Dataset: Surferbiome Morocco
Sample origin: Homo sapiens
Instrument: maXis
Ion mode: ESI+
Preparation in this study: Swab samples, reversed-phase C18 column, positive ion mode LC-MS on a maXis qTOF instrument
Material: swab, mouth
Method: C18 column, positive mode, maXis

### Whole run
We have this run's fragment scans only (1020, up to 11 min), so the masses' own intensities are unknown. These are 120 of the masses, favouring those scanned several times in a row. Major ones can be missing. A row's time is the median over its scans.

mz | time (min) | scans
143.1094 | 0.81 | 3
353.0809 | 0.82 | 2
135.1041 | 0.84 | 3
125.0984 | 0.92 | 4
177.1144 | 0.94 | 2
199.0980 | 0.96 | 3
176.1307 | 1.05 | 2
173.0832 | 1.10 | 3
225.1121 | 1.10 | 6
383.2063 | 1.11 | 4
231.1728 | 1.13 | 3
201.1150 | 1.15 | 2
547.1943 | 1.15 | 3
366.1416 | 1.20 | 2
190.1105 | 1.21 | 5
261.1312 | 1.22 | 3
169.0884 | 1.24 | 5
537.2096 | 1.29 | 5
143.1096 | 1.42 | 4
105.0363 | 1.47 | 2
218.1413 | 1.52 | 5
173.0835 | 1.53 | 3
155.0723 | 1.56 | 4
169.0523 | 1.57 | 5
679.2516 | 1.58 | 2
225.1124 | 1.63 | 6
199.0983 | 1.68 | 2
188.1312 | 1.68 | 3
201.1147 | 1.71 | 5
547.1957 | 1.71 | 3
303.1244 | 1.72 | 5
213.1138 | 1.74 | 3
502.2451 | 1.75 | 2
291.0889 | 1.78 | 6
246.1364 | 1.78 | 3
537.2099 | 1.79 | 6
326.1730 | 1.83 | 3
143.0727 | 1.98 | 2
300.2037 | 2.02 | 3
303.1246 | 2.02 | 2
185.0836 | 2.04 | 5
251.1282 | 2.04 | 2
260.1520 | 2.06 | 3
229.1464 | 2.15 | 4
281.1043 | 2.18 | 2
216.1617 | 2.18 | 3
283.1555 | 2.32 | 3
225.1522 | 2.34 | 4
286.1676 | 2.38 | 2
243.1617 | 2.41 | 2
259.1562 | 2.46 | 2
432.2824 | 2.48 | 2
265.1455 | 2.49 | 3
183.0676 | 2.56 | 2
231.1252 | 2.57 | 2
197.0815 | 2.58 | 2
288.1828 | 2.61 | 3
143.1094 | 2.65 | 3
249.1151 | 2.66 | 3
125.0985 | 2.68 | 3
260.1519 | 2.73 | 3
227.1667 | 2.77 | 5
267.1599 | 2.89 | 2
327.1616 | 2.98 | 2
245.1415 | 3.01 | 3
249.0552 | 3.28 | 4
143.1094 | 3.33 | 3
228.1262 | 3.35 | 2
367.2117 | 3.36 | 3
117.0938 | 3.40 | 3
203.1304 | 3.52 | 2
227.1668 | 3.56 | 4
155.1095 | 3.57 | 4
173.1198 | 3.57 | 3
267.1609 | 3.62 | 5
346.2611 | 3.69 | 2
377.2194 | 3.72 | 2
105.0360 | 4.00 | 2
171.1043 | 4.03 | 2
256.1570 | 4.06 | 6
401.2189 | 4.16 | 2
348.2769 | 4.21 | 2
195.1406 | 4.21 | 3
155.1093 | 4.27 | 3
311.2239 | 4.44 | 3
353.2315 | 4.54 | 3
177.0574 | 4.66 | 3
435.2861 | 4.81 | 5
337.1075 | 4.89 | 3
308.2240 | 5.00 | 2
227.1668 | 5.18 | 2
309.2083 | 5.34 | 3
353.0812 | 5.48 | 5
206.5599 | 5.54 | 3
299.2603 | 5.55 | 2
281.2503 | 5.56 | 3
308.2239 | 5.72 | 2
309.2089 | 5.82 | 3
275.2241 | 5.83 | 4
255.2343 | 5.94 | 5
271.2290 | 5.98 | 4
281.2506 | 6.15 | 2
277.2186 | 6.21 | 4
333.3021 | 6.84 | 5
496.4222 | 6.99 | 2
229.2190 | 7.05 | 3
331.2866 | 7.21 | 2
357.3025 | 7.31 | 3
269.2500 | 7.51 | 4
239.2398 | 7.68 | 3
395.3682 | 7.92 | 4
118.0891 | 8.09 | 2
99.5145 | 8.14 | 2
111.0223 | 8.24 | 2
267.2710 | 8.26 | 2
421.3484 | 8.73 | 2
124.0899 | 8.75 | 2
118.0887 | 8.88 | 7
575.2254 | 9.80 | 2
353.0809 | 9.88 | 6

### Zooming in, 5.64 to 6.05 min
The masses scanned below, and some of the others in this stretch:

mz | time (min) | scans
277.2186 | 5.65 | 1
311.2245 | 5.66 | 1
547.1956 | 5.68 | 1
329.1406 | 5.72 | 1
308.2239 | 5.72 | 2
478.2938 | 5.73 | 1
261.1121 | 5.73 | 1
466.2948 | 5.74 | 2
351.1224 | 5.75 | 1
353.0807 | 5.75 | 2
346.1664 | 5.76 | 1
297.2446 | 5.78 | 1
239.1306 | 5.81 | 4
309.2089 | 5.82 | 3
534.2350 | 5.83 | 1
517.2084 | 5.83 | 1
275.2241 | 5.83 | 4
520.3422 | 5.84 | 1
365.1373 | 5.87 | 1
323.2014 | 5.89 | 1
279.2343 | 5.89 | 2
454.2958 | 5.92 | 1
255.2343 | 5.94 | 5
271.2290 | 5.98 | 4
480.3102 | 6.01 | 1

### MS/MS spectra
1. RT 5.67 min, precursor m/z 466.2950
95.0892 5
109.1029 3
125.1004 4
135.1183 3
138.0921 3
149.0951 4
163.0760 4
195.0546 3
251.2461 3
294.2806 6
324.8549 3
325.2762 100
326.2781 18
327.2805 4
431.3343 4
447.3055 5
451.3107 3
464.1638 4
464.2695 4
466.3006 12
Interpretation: LPE 17:1, C22H44NO7P, [M+H]+; lysophosphatidylethanolamine by its class-specific fragments.
Peak assignments:
466.3006: C22H45NO7P+ precursor
325.2762: C20H37O3+
294.2806: C19H36NO+
163.0760: C10H11O2+

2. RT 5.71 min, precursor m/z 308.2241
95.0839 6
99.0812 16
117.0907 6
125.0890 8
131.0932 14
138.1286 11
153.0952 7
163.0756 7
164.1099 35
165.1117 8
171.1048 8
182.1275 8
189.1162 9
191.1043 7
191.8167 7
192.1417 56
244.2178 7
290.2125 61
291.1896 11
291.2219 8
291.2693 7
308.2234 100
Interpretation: Tentative composition C18H30NO3+. Confidence 0.79.
Peak assignments:
308.2234: C18H30NO3+ precursor
290.2125: C18H28NO2+
192.1417: C12H18NO+
171.1048: C9H15O3+
164.1099: C10H14NO+
163.0756: C10H11O2+
138.1286: C9H16N+
117.0907: C6H13O2+
99.0812: C6H11O+

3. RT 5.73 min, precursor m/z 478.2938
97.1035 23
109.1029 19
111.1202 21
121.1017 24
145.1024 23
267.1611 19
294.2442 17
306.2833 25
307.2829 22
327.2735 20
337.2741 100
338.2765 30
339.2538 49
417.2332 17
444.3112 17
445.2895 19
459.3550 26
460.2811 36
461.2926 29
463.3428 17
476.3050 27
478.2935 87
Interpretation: Fragments are those of a lysophosphatidylethanolamine. Mass fits LPE 18:2, C23H44NO7P, as [M+H]+. Double-bond position and branching are not determined.
Peak assignments:
478.2935: C23H45NO7P+ precursor
339.2538: C20H35O4+
337.2741: C21H37O3+
306.2833: C20H36NO+
294.2442: C18H32NO2+
267.1611: C15H23O4+
145.1024: C11H13+
121.1017: C9H13+
109.1029: C8H13+
97.1035: C7H13+

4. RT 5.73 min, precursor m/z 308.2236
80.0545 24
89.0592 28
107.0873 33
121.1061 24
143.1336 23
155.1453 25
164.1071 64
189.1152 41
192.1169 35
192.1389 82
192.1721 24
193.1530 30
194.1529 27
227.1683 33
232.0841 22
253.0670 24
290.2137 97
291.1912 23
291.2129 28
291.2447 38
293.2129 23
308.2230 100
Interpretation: Tentative composition C18H30NO3+.

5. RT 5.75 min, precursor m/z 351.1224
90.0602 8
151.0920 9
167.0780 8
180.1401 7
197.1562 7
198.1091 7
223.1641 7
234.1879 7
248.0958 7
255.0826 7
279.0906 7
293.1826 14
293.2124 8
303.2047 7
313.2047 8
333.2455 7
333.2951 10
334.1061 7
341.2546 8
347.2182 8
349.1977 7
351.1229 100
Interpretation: Ion formula C19H20NaO5+; adduct and structure open. This ion alone may not settle the call.

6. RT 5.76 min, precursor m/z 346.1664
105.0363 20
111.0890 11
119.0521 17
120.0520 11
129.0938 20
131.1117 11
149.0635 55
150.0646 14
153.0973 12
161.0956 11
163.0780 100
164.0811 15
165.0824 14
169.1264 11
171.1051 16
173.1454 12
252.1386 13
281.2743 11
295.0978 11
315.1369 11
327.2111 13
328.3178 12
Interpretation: Ion formula C19H24NO5+; adduct and structure open. A better scan would help confirm this. Much of the strong signal is not assigned to this ion.

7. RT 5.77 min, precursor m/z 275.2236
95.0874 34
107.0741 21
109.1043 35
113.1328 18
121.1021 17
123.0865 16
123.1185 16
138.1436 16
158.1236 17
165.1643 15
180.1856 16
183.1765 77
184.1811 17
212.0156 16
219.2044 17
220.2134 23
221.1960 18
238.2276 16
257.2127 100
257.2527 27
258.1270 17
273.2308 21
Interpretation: Lipid MG 12:0 (C15H30O4, [M+H]+); chains and positions are not fixed. Much of the strong signal is not assigned to this ion.

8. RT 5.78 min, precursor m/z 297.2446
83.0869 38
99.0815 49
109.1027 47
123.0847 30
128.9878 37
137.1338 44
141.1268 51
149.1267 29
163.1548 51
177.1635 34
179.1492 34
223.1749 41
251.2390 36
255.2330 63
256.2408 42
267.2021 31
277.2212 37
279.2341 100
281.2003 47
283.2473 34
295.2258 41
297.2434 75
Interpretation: Ion formula C18H33O3+; adduct and structure open.

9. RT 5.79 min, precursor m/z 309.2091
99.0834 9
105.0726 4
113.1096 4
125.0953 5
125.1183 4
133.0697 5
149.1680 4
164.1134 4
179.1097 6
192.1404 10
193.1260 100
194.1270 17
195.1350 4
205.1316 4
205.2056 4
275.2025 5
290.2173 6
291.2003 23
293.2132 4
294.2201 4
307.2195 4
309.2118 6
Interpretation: Tentatively the lipid FA 18:4;O2 (C18H28O4, [M+H]+). A better scan would help confirm this. Confidence 0.59.
Peak assignments:
309.2118: C18H29O4+ precursor
291.2003: C18H27O3+
193.1260: C12H17O2+
179.1097: C11H15O2+

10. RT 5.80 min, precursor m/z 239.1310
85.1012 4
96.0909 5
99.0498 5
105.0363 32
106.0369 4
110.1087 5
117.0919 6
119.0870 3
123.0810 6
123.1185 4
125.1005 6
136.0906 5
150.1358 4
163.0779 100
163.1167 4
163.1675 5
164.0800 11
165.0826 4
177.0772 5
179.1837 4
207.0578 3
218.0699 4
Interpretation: Ion C13H19O4+, likely [M+H]+ of C13H18O4; structure open. A better scan would help confirm this. Confidence 0.81.
Peak assignments:
163.0779: C10H11O2+
123.0810: C8H11O+
117.0919: C6H13O2+
85.1012: C6H13+
Chance of each structure for C13H18O4 [M+H]+:
1-(2-hydroxypropoxy)propan-2-yl benzoate, CC(O)COCC(C)OC(=O)c1ccccc1, p=24%
1-(1-hydroxypropan-2-yloxy)propan-2-yl benzoate, CC(CO)OCC(C)OC(=O)c1ccccc1, p=5%
none of these, p=71%

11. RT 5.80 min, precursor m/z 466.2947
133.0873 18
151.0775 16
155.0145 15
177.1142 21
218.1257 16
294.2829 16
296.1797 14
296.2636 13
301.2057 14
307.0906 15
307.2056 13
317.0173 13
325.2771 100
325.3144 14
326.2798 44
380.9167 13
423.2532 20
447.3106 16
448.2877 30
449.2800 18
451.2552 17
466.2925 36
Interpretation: Tentative composition C22H45NO7P+. Confidence 0.57.
Peak assignments:
466.2925: C22H45NO7P+ precursor
448.2877: C22H43NO6P+
423.2532: C20H40O7P+
325.3144: C21H41O2+
325.2771: C20H37O3+
307.2056: C15H32O4P+
296.2636: C18H34NO2+
294.2829: C19H36NO+
177.1142: C8H17O4+
151.0775: C9H11O2+
133.0873: C6H13O3+

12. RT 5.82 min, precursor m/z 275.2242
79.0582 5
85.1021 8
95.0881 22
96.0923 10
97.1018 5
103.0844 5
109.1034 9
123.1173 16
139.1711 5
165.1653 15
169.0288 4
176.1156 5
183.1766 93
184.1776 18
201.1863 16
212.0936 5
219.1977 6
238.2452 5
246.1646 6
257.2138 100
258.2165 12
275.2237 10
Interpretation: Probably MG 12:0, C15H30O4, as [M+H]+. Confidence 0.89.
Peak assignments:
275.2237: C15H31O4+ precursor
257.2138: C15H29O3+
219.1977: C12H27O3+
201.1863: C12H25O2+
183.1766: C12H23O+
165.1653: C12H21+
123.1173: C9H15+
109.1034: C8H13+
97.1018: C7H13+
85.1021: C6H13+

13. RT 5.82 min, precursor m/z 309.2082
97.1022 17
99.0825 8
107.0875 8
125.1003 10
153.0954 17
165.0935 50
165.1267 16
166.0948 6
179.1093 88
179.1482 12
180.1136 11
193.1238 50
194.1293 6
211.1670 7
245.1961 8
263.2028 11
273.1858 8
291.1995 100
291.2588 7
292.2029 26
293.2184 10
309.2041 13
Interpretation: Tentatively the lipid FA 18:4;O2 (C18H28O4, [M+H]+). Confidence 0.56.
Peak assignments:
291.1995: C18H27O3+
273.1858: C18H25O2+
263.2028: C17H27O2+
193.1238: C12H17O2+
179.1093: C11H15O2+
165.0935: C10H13O2+
107.0875: C8H11+
99.0825: C6H11O+
97.1022: C7H13+

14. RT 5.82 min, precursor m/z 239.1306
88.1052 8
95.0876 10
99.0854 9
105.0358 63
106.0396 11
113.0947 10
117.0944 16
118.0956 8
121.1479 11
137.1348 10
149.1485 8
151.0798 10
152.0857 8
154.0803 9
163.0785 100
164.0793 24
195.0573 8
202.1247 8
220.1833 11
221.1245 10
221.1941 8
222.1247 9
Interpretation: Tentative composition C13H19O4+. Confidence 0.57.
Peak assignments:
163.0785: C10H11O2+
137.1348: C10H17+
105.0358: C7H5O+
95.0876: C7H11+
Chance of each structure for C13H18O4 [M+H]+:
1-(2-hydroxypropoxy)propan-2-yl benzoate, CC(O)COCC(C)OC(=O)c1ccccc1, p=37%
none of these, p=63%

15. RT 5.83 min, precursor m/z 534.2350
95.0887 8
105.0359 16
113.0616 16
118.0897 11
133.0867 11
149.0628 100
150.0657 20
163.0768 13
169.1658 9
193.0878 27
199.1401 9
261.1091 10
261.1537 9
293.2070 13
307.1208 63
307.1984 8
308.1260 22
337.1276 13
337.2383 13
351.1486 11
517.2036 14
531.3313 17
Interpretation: Ion C27H36NO10+, likely [M+NH4]+ of C27H32O10; structure open. A better scan would help confirm this. Confidence 0.91.
Peak assignments:
351.1486: C18H23O7+
337.1276: C17H21O7+
307.1208: C16H19O6+
193.0878: C11H13O3+
163.0768: C10H11O2+
133.0867: C6H13O3+
113.0616: C6H9O2+
105.0359: C7H5O+
Chance of each structure for C27H32O10 [M+NH4]+:
O=C(CCCC(=O)OCCOCCOC(=O)c1ccccc1)OCCOCCOC(=O)c1ccccc1 (in silico), p=18%
none of these, p=82%

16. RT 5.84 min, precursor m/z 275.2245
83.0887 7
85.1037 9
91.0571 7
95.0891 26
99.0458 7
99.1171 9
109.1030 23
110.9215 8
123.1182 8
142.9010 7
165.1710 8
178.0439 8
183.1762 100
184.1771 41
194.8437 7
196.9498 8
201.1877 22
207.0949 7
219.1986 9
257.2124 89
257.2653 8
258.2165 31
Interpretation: Tentatively the lipid MG 12:0 (C15H30O4, [M+H]+). A better scan would help confirm this. Confidence 0.69.
Peak assignments:
257.2124: C15H29O3+
219.1986: C12H27O3+
201.1877: C12H25O2+
183.1762: C12H23O+
123.1182: C9H15+
109.1030: C8H13+
99.1171: C7H15+
99.0458: C5H7O2+

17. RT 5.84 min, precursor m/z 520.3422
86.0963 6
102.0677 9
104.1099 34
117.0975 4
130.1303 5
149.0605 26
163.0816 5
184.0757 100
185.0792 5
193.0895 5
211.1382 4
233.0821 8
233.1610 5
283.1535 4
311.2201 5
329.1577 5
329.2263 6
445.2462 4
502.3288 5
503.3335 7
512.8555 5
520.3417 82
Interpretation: Tentatively the lipid LPC 18:2 (C26H50NO7P, [M+H]+). Confidence 0.57.
Peak assignments:
520.3417: C26H51NO7P+ precursor
502.3288: C26H49NO6P+
329.2263: C18H34O3P+
149.0605: C9H9O2+
86.0963: C5H12N+

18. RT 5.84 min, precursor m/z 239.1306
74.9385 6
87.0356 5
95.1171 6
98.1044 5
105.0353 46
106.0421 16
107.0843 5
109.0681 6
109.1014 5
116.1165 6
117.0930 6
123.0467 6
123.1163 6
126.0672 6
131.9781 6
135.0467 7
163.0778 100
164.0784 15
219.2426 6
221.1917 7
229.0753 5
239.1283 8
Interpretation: Tentative composition C13H19O4+. Confidence 0.54.
Peak assignments:
239.1283: C13H19O4+ precursor
163.0778: C10H11O2+
135.0467: C8H7O2+
123.1163: C9H15+
123.0467: C7H7O2+
117.0930: C6H13O2+
109.1014: C8H13+
105.0353: C7H5O+
Chance of each structure for C13H18O4 [M+H]+:
1-(2-hydroxypropoxy)propan-2-yl benzoate, CC(O)COCC(C)OC(=O)c1ccccc1, p=35%
1-(1-hydroxypropan-2-yloxy)propan-2-yl benzoate, CC(CO)OCC(C)OC(=O)c1ccccc1, p=4%
none of these, p=61%

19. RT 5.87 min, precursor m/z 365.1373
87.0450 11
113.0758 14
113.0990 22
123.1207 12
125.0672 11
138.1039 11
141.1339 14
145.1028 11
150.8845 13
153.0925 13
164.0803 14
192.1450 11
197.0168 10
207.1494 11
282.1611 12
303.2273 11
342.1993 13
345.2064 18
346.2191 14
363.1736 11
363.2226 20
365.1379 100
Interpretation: Ion formula C20H22NaO5+; adduct and structure open. This ion alone may not settle the call.

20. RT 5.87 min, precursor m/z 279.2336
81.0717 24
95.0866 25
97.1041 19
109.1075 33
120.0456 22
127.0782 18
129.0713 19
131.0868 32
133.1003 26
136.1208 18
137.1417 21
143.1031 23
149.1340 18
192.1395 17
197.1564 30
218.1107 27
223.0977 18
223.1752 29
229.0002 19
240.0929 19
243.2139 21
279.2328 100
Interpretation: Tentative composition C18H31O2+.

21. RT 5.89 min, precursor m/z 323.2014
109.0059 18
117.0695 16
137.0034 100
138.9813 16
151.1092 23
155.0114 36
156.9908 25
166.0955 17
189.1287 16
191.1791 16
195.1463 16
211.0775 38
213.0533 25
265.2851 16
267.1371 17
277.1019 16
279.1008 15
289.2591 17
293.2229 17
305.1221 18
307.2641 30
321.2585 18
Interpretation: Tentative composition C15H32O5P+. A better scan would help confirm this. Much of the strong signal is not assigned to this ion.

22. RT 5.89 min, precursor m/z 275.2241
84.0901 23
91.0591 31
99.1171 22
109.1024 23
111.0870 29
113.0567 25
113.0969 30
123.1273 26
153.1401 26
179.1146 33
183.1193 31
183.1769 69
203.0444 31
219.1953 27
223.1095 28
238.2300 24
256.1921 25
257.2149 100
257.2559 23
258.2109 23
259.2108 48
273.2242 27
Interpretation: Probably MG 12:0, C15H30O4, as [M+H]+. Much of the strong signal is not assigned to this ion.

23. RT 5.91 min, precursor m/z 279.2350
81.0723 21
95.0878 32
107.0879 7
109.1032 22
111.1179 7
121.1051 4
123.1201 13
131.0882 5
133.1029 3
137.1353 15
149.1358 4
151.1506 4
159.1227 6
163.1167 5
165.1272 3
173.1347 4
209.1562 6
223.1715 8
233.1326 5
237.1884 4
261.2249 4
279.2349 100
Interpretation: Probably FA 18:3, C18H30O2, as [M+H]+. Confidence 0.80.
Peak assignments:
279.2349: C18H31O2+ precursor
261.2249: C18H29O+
237.1884: C15H25O2+
223.1715: C14H23O2+
209.1562: C13H21O2+
165.1272: C11H17O+
151.1506: C11H19+
137.1353: C10H17+
133.1029: C10H13+
131.0882: C10H11+
111.1179: C8H15+
109.1032: C8H13+
107.0879: C8H11+
95.0878: C7H11+

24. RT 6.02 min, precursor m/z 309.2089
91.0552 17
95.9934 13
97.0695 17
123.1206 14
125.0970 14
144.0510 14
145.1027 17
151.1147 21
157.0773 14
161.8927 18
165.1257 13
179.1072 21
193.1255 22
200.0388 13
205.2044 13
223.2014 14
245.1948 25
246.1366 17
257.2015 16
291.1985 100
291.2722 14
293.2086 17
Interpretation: Tentative composition C18H29O4+.

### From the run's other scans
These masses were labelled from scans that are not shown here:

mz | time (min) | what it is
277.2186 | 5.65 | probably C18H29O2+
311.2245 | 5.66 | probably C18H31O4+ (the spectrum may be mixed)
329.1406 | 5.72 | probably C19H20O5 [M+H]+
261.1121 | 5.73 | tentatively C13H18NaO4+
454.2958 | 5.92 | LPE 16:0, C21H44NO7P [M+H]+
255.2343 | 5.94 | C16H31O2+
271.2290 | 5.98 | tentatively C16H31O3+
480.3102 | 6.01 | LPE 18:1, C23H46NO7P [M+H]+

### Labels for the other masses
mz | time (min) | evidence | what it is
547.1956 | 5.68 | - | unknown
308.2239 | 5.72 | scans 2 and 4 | tentatively C18H30NO3+
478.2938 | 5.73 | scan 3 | LPE 18:2, C23H44NO7P [M+H]+
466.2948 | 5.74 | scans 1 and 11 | LPE 17:1, C22H44NO7P [M+H]+
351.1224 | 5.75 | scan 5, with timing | probably [M+Na]+ of the molecule that gives 329.1406 (C19H20O5)
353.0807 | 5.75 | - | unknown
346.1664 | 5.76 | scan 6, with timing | probably [M+NH4]+ of the molecule that gives 329.1406 (C19H20O5)
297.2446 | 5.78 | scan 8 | probably C18H33O3+
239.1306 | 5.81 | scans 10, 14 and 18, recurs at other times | probably C13H18O4 [M+H]+ (perhaps background, or a peak's tail)
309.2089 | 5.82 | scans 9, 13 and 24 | tentatively FA 18:4;O2, C18H28O4 [M+H]+
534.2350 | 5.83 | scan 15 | probably C27H32O10 [M+NH4]+
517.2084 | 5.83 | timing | probably [M+H]+ of the molecule that gives 534.2350 (C27H32O10)
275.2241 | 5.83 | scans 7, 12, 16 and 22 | likely MG 12:0, C15H30O4 [M+H]+ (the spectrum may be mixed)
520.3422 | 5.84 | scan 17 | tentatively LPC 18:2, C26H50NO7P [M+H]+
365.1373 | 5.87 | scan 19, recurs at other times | probably C20H22NaO5+ (perhaps background, or a peak's tail)
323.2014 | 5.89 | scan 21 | tentatively C15H32O5P+ (the spectrum may be mixed)
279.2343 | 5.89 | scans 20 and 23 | likely FA 18:3, C18H30O2 [M+H]+

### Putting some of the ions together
- At 5.72 min, 3 masses probably come from one molecule, C19H20O5: 329.1406 [M+H]+, 351.1224 [M+Na]+ and 346.1664 [M+NH4]+.
- At 5.83 min, 2 masses probably come from one molecule, C27H32O10: 534.2350 [M+NH4]+ and 517.2084 [M+H]+.